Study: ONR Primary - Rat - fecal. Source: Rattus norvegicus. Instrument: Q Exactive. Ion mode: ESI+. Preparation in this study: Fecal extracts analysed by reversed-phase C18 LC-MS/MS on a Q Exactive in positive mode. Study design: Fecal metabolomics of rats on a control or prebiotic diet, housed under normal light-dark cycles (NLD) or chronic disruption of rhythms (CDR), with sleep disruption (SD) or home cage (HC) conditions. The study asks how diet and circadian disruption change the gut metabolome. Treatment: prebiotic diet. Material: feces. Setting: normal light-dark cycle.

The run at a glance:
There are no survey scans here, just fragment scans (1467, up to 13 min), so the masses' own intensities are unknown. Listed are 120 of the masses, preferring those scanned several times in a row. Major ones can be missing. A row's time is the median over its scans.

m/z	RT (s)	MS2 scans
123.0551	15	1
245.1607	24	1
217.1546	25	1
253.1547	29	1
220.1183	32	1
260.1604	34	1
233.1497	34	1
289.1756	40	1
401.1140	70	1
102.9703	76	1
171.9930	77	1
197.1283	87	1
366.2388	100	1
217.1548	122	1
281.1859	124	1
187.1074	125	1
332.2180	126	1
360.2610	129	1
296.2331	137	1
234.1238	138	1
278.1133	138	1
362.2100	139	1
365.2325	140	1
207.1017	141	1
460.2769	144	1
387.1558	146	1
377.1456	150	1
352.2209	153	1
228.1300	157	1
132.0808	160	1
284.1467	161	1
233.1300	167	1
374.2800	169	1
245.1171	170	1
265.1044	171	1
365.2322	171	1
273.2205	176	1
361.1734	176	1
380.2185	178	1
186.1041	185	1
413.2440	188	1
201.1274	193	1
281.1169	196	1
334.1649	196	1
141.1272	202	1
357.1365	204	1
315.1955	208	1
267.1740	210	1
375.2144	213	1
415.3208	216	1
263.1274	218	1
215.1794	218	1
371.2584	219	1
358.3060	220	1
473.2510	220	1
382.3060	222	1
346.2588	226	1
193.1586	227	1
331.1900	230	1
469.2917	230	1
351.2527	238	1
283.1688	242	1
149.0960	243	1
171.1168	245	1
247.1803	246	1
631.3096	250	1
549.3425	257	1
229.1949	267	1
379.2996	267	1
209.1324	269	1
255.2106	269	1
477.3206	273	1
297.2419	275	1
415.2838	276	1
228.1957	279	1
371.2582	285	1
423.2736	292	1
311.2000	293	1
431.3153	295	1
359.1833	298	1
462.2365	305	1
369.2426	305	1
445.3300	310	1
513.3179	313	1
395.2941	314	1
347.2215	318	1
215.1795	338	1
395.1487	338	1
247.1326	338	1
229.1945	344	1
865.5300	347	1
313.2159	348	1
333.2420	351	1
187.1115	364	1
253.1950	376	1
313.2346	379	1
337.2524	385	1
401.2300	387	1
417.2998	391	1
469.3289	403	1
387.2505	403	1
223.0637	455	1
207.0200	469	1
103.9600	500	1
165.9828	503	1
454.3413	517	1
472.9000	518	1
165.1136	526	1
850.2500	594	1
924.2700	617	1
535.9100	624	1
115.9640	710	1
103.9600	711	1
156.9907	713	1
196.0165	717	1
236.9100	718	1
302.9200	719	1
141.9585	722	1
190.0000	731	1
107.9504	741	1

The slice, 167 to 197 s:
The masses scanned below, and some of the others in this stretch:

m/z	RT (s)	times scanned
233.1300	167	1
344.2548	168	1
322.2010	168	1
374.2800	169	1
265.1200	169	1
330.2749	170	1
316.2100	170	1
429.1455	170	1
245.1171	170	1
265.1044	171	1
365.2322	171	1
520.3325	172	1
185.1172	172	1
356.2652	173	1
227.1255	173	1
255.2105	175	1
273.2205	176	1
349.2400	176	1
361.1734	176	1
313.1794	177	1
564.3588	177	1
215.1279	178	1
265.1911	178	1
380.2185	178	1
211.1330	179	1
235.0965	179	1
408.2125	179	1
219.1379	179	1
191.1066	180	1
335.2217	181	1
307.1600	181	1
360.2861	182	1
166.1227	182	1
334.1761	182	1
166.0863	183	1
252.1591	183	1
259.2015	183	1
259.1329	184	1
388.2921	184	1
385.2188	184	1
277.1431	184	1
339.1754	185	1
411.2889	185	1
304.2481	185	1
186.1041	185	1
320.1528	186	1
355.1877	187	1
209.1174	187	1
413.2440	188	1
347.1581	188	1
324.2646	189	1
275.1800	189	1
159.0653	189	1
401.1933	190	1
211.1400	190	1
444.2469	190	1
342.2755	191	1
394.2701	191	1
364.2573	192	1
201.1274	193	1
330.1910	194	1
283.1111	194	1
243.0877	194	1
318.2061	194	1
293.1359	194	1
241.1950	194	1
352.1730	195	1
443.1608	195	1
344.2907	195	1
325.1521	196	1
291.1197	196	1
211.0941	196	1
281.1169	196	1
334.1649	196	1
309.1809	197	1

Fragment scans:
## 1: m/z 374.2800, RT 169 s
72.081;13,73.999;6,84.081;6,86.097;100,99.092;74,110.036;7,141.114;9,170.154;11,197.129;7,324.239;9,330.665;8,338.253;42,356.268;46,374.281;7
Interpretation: Ion formula probably C22H36N3O2+. Confidence 0.74.
Peak assignments: 72.081: C4H10N+ | 84.081: C5H10N+ | 86.097: C5H12N+ | 99.092: C5H11N2+ | 170.154: C10H20NO+ | 197.129: C10H17N2O2+ | 374.281: precursor
Candidates for C22H35N3O2 [M+H]+, with the chance of each: CCCCCCOc1c(OC)cc(NC(C)CCCN)c2nccc(C)c12: 16% | something else: 84%

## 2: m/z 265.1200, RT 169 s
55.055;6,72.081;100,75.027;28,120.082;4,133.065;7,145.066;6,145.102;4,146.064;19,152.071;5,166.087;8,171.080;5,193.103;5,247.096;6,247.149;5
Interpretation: Ion formula probably C16H18NaO2+. This ion alone may not settle the call. Some main peaks are unassigned, so the spectrum may be mixed.

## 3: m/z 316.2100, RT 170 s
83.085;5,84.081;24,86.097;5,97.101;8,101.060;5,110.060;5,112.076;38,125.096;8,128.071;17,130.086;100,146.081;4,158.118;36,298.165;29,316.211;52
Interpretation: Ion formula probably C16H30NO5+. Confidence 0.82.
Peak assignments: 83.085: C6H11+ | 84.081: C5H10N+ | 86.097: C5H12N+ | 97.101: C7H13+ | 101.060: C5H9O2+ | 110.060: C6H8NO+ | 112.076: C6H10NO+ | 125.096: C8H13O+ | 128.071: C6H10NO2+ | 130.086: C6H12NO2+ | 146.081: C6H12NO3+ | 158.118: C8H16NO2+ | 316.211: precursor

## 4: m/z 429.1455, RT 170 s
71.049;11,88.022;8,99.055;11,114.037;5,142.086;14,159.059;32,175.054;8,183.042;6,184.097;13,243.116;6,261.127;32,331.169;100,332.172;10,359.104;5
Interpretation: Ion C15H30N2O8PS+, likely [M+H]+ of C15H29N2O8PS; structure open. Confidence 0.96. Class: Carboxylic acids and derivatives.
Peak assignments: 71.049: C4H7O+ | 88.022: C3H6NS+ | 99.055: C4H7N2O+ | 114.037: C5H8NS+ | 142.086: C7H12NO2+ | 159.059: C6H11N2OS+ | 183.042: C5H12O5P+ | 184.097: C9H14NO3+ | 243.116: C11H19N2O2S+ | 261.127: C11H21N2O3S+ | 331.169: C15H27N2O4S+ loss of H3PO4 | 359.104: C11H24N2O7PS+ loss of C4H6O
Candidates for C15H29N2O8PS [M+H]+, with the chance of each: butanoyl-4'-phosphopantetheine, CCCC(=O)SCCNC(=O)CCNC(=O)C(O)C(C)(C)COP(=O)(O)O: 48% | something else: 52%

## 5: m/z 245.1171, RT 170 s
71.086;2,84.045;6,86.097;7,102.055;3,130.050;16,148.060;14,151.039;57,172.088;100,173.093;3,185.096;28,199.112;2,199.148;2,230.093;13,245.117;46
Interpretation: Ion C15H17O3+, likely [M+H]+ of C15H16O3; structure open. Confidence 0.84.
Peak assignments: 151.039: C8H7O3+ loss of C7H10 | 172.088: C12H12O+• | 185.096: C13H13O+ loss of C2H4O2 | 230.093: C14H14O3+• | 245.117: precursor

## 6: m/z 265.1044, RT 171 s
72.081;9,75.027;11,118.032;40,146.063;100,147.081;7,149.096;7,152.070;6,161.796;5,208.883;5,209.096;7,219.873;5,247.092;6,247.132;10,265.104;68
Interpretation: Ion formula C12H18NaO5+; adduct and structure open. This ion alone may not settle the call. Some main peaks are unassigned, so the spectrum may be mixed.

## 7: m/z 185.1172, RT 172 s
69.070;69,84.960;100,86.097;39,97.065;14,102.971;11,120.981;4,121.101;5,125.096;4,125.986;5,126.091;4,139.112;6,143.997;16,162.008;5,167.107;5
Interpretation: Low-mass fragments fit 139.112 C9H15O+, 121.101 C9H13+, 97.065 C6H9O+, 69.070 C5H9+. No formula scored well. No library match.

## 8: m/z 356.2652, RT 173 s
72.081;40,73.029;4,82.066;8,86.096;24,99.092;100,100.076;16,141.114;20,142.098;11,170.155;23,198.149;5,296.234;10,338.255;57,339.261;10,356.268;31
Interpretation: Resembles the [M+H]+ spectrum of leupeptin (CC(=O)NC(CC(C)C)C(=O)NC(CC(C)C)C(=O)NC(C=O)CCCN=C(N)N, m/z 427.3027); the precursor differs by -C3H5NO. That gives C17H33N5O3 ([M+H]+). Treat the relationship as a lead only.
Peak assignments: 82.066: C5H8N+ | 86.096: C5H12N+ | 99.092: C5H11N2+ | 100.076: C5H10NO+ | 141.114: C6H13N4+ | 142.098: C6H12N3O+ | 198.149: C11H20NO2+ | 296.234: C16H30N3O2+ loss of CH4N2O | 338.255: C17H32N5O2+ loss of H2O | 356.268: precursor

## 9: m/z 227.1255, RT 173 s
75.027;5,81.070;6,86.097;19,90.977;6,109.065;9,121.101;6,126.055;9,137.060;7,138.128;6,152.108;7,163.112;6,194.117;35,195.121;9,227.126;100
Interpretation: Low-mass fragments fit 152.108 C9H14NO+, 86.097 C5H12N+. Commonly read as 86.097 (leucine or isoleucine immonium), though other structures fit. No formula scored well. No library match.

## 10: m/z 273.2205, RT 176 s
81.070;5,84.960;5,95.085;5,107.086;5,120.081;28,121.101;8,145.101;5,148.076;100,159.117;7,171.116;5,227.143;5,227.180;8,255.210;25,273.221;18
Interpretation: Precursor loses H2O to 255.210. Low-mass fragments fit 159.117 C12H15+, 145.101 C11H13+, 121.101 C9H13+, 95.085 C7H11+. No formula scored well. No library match.

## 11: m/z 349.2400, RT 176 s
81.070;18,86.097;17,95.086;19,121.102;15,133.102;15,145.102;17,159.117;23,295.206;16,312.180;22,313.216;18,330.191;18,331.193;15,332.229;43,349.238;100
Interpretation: Low-mass fragments fit 159.117 C12H15+, 145.102 C11H13+, 133.102 C10H13+, 121.102 C9H13+, 95.086 C7H11+, 86.097 C5H12N+, 81.070 C6H9+. Commonly read as 86.097 (leucine or isoleucine immonium), though other structures fit. No formula scored well. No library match.

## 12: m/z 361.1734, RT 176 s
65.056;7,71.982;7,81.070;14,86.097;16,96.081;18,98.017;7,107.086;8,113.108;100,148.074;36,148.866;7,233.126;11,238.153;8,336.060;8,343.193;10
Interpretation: Low-mass fragments fit 113.108 C6H13N2+, 107.086 C8H11+, 96.081 C6H10N+, 86.097 C5H12N+, 81.070 C6H9+. Commonly read as 86.097 (leucine or isoleucine immonium), though other structures fit. Candidate ion formulas, none certain: C17H26N2NaO5+, score 0.16. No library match.

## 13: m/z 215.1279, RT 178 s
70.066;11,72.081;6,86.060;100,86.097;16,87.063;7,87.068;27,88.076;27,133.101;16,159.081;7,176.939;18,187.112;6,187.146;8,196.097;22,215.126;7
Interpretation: Low-mass fragments fit 86.097 C5H12N+, 72.081 C4H10N+, 70.066 C4H8N+. Commonly read as 86.097 (leucine or isoleucine immonium), though other structures fit. No formula scored well. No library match.

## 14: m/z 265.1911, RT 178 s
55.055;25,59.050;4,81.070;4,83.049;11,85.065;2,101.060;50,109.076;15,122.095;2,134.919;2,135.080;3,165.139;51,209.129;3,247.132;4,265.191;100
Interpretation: Ion formula probably C15H25N2O2+. Confidence 0.63.
Peak assignments: 55.055: C4H7+ | 59.050: C3H7O+ | 81.070: C6H9+ | 83.049: C5H7O+ | 85.065: C5H9O+ | 101.060: C5H9O2+ | 109.076: C6H9N2+ | 135.080: C9H11O+ | 165.139: C10H17N2+ | 209.129: C11H17N2O2+ loss of C4H8 | 265.191: precursor

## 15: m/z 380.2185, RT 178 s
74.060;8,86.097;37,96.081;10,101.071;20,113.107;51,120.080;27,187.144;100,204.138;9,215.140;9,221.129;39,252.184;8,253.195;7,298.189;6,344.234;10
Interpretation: Ion C19H30N3O5+, likely [M+H]+ of C19H29N3O5; structure open. A better scan would help confirm this. Confidence 0.73.
Peak assignments: 74.060: C3H8NO+ | 86.097: C5H12N+ | 96.081: C6H10N+ | 101.071: C4H9N2O+ | 113.107: C6H13N2+ | 120.080: C8H10N+ | 187.144: C9H19N2O2+ | 204.138: C13H18NO+ | 215.140: C10H19N2O3+ | 221.129: C12H17N2O2+
Candidates for C19H29N3O5 [M+H]+, with the chance of each: Thr-Phe-Ile, CCC(C)C(NC(=O)C(Cc1ccccc1)NC(=O)C(N)C(C)O)C(=O)O: 11% | Thr-Phe-Leu, CC(C)CC(NC(=O)C(Cc1ccccc1)NC(=O)C(N)C(C)O)C(=O)O: 3% | something else: 86%

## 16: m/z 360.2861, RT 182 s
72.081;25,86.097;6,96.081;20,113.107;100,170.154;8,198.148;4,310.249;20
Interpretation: Low-mass fragments fit 170.154 C10H20NO+, 113.107 C6H13N2+, 96.081 C6H10N+, 86.097 C5H12N+, 72.081 C4H10N+. Candidate ion formulas, none certain: C18H38N3O4+, score 0.50. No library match.

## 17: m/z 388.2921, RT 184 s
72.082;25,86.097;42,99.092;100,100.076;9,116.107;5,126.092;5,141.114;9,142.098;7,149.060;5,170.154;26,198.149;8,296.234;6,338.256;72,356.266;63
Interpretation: Precursor loses CH4O to 356.266. Candidate ion formulas, none certain: C18H38N5O4+, score 0.52. The first would be C18H37N5O4 as [M+H]+. Under C18H38N5O4+: fragments: 356.266 C17H34N5O3+, 338.256 C17H32N5O2+, 296.234 C16H30N3O2+, 198.149 C11H20NO2+, 170.154 C10H20NO+, 149.060 C9H9O2+, 142.098 C6H12N3O+, 141.114 C6H13N4+, 126.092 C7H12NO+, 116.107 C6H14NO+, 100.076 C5H10NO+, 99.092 C5H11N2+, 86.097 C5H12N+, 72.082 C4H10N+. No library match.

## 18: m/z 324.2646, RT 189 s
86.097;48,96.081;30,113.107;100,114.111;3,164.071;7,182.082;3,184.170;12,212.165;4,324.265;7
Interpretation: Ion formula probably C18H34N3O2+. Confidence 0.73.
Peak assignments: 86.097: C5H12N+ | 96.081: C6H10N+ | 113.107: C6H13N2+ | 164.071: C9H10NO2+ | 184.170: C11H22NO+ | 324.265: precursor

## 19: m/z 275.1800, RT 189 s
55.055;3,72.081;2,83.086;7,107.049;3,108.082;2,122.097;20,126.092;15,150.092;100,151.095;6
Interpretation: Low-mass fragments fit 126.092 C7H12NO+, 83.086 C6H11+. No formula scored well. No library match.

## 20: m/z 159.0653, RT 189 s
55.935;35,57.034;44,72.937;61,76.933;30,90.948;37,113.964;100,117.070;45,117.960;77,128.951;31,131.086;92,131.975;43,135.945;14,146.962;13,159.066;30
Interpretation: Ion formula probably C7H11O4+. A better scan would help confirm this. Some main peaks are unassigned, so the spectrum may be mixed.

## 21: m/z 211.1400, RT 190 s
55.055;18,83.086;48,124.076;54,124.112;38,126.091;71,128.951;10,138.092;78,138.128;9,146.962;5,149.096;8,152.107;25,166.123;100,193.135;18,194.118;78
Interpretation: Low-mass fragments fit 138.128 C9H16N+. No formula scored well. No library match.

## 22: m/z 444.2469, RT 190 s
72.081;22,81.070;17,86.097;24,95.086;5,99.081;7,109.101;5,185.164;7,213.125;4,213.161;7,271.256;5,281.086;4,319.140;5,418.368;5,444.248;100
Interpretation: Low-mass fragments fit 109.101 C8H13+, 99.081 C6H11O+, 95.086 C7H11+, 86.097 C5H12N+, 81.070 C6H9+, 72.081 C4H10N+. Commonly read as 86.097 (leucine or isoleucine immonium), though other structures fit. No formula scored well. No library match.

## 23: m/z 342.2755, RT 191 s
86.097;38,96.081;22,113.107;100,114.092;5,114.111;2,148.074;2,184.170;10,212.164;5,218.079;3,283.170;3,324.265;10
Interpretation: Ion C18H36N3O3+, likely [M+H]+ of C18H35N3O3; structure open. Confidence 0.95.
Peak assignments: 86.097: C5H12N+ | 96.081: C6H10N+ | 113.107: C6H13N2+ | 114.092: C6H12NO+ | 184.170: C11H22NO+ | 212.164: C12H22NO2+ | 324.265: C18H34N3O2+ loss of H2O

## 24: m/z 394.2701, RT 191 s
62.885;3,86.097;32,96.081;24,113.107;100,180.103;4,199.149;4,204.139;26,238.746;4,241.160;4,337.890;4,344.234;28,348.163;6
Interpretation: Candidate ion formulas, none certain: C21H36N3O4+, score 0.80. The first would be C21H35N3O4 as [M+H]+. Under C21H36N3O4+: assigned product ions: 344.234 C20H30N3O2+, 204.139 C13H18NO+, 199.149 C15H19+, 113.107 C6H13N2+, 96.081 C6H10N+, 86.097 C5H12N+. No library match.

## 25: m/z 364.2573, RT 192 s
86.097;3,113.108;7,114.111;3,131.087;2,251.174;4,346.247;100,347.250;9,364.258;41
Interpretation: Comes out with scan 23, and together they fit one molecule, C18H35N3O3, as [M+H]+ there and [M+Na]+ here. So this ion is probably C18H35N3NaO3+.
Peak assignments: 113.108: C6H13N2+ | 251.174: C12H24N2NaO2+ | 346.247: C18H33N3NaO2+ loss of H2O | 364.258: precursor

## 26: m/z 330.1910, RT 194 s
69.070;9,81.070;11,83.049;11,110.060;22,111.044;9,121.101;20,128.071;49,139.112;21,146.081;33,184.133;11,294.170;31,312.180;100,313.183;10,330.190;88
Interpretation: Ion formula probably C16H28NO6+. This ion alone may not settle the call. Confidence 0.59.
Peak assignments: 69.070: C5H9+ | 81.070: C6H9+ | 83.049: C5H7O+ | 110.060: C6H8NO+ | 111.044: C6H7O2+ | 121.101: C9H13+ | 128.071: C6H10NO2+ | 139.112: C9H15O+ | 146.081: C6H12NO3+ | 184.133: C10H18NO2+ | 294.170: C16H24NO4+ loss of 2 H2O | 312.180: C16H26NO5+ loss of H2O | 330.190: precursor

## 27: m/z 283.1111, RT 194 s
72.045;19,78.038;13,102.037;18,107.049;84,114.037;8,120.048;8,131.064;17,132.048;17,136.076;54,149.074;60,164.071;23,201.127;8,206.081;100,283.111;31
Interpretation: Ion C13H19N2O3S+, likely [M+H]+ of C13H18N2O3S; structure open. Confidence 0.99.
Peak assignments: 72.045: C3H6NO+ | 78.038: C2H8NS+ | 102.037: C4H8NS+ | 107.049: C7H7O+ | 114.037: C5H8NS+ | 120.048: C4H10NOS+ | 131.064: C5H11N2S+ | 132.048: C5H10NOS+ | 136.076: C8H10NO+ | 149.074: C5H13N2OS+ | 164.071: C9H10NO2+ | 206.081: C11H12NO3+ loss of C2H7NS | 283.111: precursor
Candidates for C13H18N2O3S [M+H]+, with the chance of each: O=C(CCN=C(O)Cc1ccc(O)cc1)NCCS (in silico): 12% | something else: 88%

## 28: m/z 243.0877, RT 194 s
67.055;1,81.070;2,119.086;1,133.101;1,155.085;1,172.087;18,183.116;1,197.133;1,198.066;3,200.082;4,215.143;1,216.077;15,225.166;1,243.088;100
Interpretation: [M+H]+ of C12H10N4O2: lumichrome, Cc1cc2nc3[nH]c(=O)[nH]c(=O)c3nc2cc1C. Confidence 0.92. Class: Pteridines and derivatives.
Peak assignments: 67.055: C5H7+ | 119.086: C9H11+ | 172.087: C10H10N3+ loss of C2HNO2 | 198.066: C11H8N3O+ loss of CH3NO | 200.082: C11H10N3O+ loss of HNCO | 216.077: C11H10N3O2+ loss of HCN | 243.088: precursor
Candidates for C12H10N4O2 [M+H]+, with the chance of each: lumichrome, Cc1cc2nc3[nH]c(=O)[nH]c(=O)c3nc2cc1C: 92% | something else: 8%

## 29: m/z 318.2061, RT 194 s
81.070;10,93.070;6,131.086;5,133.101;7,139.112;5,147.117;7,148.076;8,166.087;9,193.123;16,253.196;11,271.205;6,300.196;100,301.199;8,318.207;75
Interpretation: Ion formula C19H28NO3+; adduct and structure open. Confidence 1.00.
Peak assignments: 81.070: C6H9+ | 93.070: C7H9+ | 131.086: C10H11+ | 133.101: C10H13+ | 139.112: C9H15O+ | 147.117: C11H15+ | 148.076: C9H10NO+ | 166.087: C9H12NO2+ | 193.123: C12H17O2+ | 300.196: C19H26NO2+ loss of H2O | 318.207: precursor

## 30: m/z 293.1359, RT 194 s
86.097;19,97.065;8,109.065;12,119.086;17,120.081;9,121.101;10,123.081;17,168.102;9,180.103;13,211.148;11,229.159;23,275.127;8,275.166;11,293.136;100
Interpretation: Precursor loses H2O to 275.127. Low-mass fragments fit 123.081 C8H11O+, 121.101 C9H13+, 120.081 C8H10N+, 119.086 C9H11+, 109.065 C7H9O+, 97.065 C6H9O+, 86.097 C5H12N+. Commonly read as 120.081 (phenylalanine immonium), 86.097 (leucine or isoleucine immonium), though other structures fit. No formula scored well. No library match.

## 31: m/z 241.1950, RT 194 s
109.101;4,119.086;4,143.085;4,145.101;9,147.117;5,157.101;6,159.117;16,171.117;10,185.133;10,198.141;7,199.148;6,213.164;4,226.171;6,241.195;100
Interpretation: Ion formula C18H25+; adduct and structure open. Confidence 1.00.
Peak assignments: 109.101: C8H13+ | 119.086: C9H11+ | 143.085: C11H11+ loss of C7H14 | 145.101: C11H13+ loss of C7H12 | 147.117: C11H15+ loss of C7H10 | 157.101: C12H13+ loss of C6H12 | 159.117: C12H15+ loss of C6H10 | 171.117: C13H15+ loss of C5H10 | 185.133: C14H17+ loss of C4H8 | 198.141: C15H18+• | 199.148: C15H19+ loss of C3H6 | 213.164: C16H21+ loss of C2H4 | 226.171: C17H22+• | 241.195: precursor
Candidates for C18H26O [M+H-H2O]+, with the chance of each: 1,1,4a,6,7-pentamethyl-3,4,9,9a-tetrahydro-2H-fluoren-9-ol, Cc1cc2c(cc1C)C1(C)CCCC(C)(C)C1C2O: 11% | something else: 89%

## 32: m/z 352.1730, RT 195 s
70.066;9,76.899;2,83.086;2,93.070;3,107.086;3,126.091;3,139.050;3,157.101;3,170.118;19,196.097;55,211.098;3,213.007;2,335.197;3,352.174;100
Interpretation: Ion formula probably C16H27NNaO6+. A better scan would help confirm this. Confidence 0.69.
Peak assignments: 70.066: C4H8N+ | 83.086: C6H11+ | 93.070: C7H9+ | 107.086: C8H11+ | 126.091: C7H12NO+ | 157.101: C12H13+ | 170.118: C9H16NO2+ | 196.097: C10H14NO3+ | 352.174: precursor
Candidates for C16H27NO6 [M+Na]+, with the chance of each: Gabapentin enacarbil, CC(OC(=O)NCC1(CC(=O)O)CCCCC1)OC(=O)C(C)C: 11% | something else: 89%

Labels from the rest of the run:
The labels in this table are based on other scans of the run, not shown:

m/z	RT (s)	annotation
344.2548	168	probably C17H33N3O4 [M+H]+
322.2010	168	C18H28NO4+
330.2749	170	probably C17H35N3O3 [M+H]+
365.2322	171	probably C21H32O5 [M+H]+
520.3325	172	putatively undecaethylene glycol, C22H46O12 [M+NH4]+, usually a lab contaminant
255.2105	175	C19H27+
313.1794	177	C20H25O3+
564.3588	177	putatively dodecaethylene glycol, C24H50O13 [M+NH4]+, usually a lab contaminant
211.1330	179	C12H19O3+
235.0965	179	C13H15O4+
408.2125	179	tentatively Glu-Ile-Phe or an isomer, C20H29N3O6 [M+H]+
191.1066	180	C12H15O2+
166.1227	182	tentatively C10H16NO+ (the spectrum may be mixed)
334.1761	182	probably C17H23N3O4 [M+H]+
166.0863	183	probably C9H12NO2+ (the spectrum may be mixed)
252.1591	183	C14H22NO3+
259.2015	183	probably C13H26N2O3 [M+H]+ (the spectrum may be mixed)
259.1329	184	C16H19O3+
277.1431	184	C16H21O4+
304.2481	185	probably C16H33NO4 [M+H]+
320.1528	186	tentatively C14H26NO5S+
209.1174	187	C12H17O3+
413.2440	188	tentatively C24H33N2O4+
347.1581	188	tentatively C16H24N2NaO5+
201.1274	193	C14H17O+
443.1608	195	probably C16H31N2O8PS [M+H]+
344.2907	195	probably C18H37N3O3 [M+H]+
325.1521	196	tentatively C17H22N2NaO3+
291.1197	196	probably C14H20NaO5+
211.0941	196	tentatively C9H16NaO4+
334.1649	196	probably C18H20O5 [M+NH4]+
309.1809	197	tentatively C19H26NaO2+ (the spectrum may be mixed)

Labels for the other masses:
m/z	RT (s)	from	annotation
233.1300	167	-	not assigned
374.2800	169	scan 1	tentatively C22H36N3O2+
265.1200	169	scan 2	tentatively C16H18NaO2+ (the spectrum may be mixed)
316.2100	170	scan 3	tentatively C16H30NO5+
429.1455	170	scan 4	probably C15H29N2O8PS [M+H]+
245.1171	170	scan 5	probably C15H16O3 [M+H]+
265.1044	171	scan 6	probably C12H18NaO5+ (the spectrum may be mixed)
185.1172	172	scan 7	not assigned
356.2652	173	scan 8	probably C17H33N5O3 [M+H]+
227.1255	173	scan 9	not assigned
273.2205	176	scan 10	not assigned
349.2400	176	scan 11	not assigned
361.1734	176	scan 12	not assigned
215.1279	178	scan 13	not assigned
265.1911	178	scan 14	tentatively C15H25N2O2+
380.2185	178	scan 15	probably C19H29N3O5 [M+H]+
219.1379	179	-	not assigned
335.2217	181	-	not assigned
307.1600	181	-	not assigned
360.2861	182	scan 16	not assigned
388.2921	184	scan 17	not assigned
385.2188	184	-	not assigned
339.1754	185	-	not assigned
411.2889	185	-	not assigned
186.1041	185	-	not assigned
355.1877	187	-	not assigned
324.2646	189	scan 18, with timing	probably [M+H-H2O]+ of the molecule that gives 342.2755 (C18H35N3O3)
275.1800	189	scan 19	not assigned
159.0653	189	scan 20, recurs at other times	tentatively C7H11O4+ (the spectrum may be mixed) (perhaps background, or a peak's tail)
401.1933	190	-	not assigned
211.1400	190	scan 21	not assigned
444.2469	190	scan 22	not assigned
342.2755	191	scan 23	probably C18H35N3O3 [M+H]+
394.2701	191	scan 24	not assigned
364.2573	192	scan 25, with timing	probably [M+Na]+ of the molecule that gives 342.2755 (C18H35N3O3)
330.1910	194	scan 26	tentatively C16H28NO6+
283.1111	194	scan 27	probably C13H18N2O3S [M+H]+
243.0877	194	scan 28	lumichrome, C12H10N4O2 [M+H]+
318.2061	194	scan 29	C19H28NO3+
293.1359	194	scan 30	not assigned
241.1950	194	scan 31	C18H25+
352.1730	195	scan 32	tentatively C16H27NNaO6+
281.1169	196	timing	probably [M+H-2H2O]+ of the molecule that gives 334.1649 (C18H20O5)

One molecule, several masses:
- At 191 s, 3 masses probably come from one molecule, C18H35N3O3: 342.2755 [M+H]+, 364.2573 [M+Na]+ and 324.2646 [M+H-H2O]+.
- At 196 s, 2 masses probably come from one molecule, C18H20O5: 334.1649 [M+NH4]+ and 281.1169 [M+H-2H2O]+.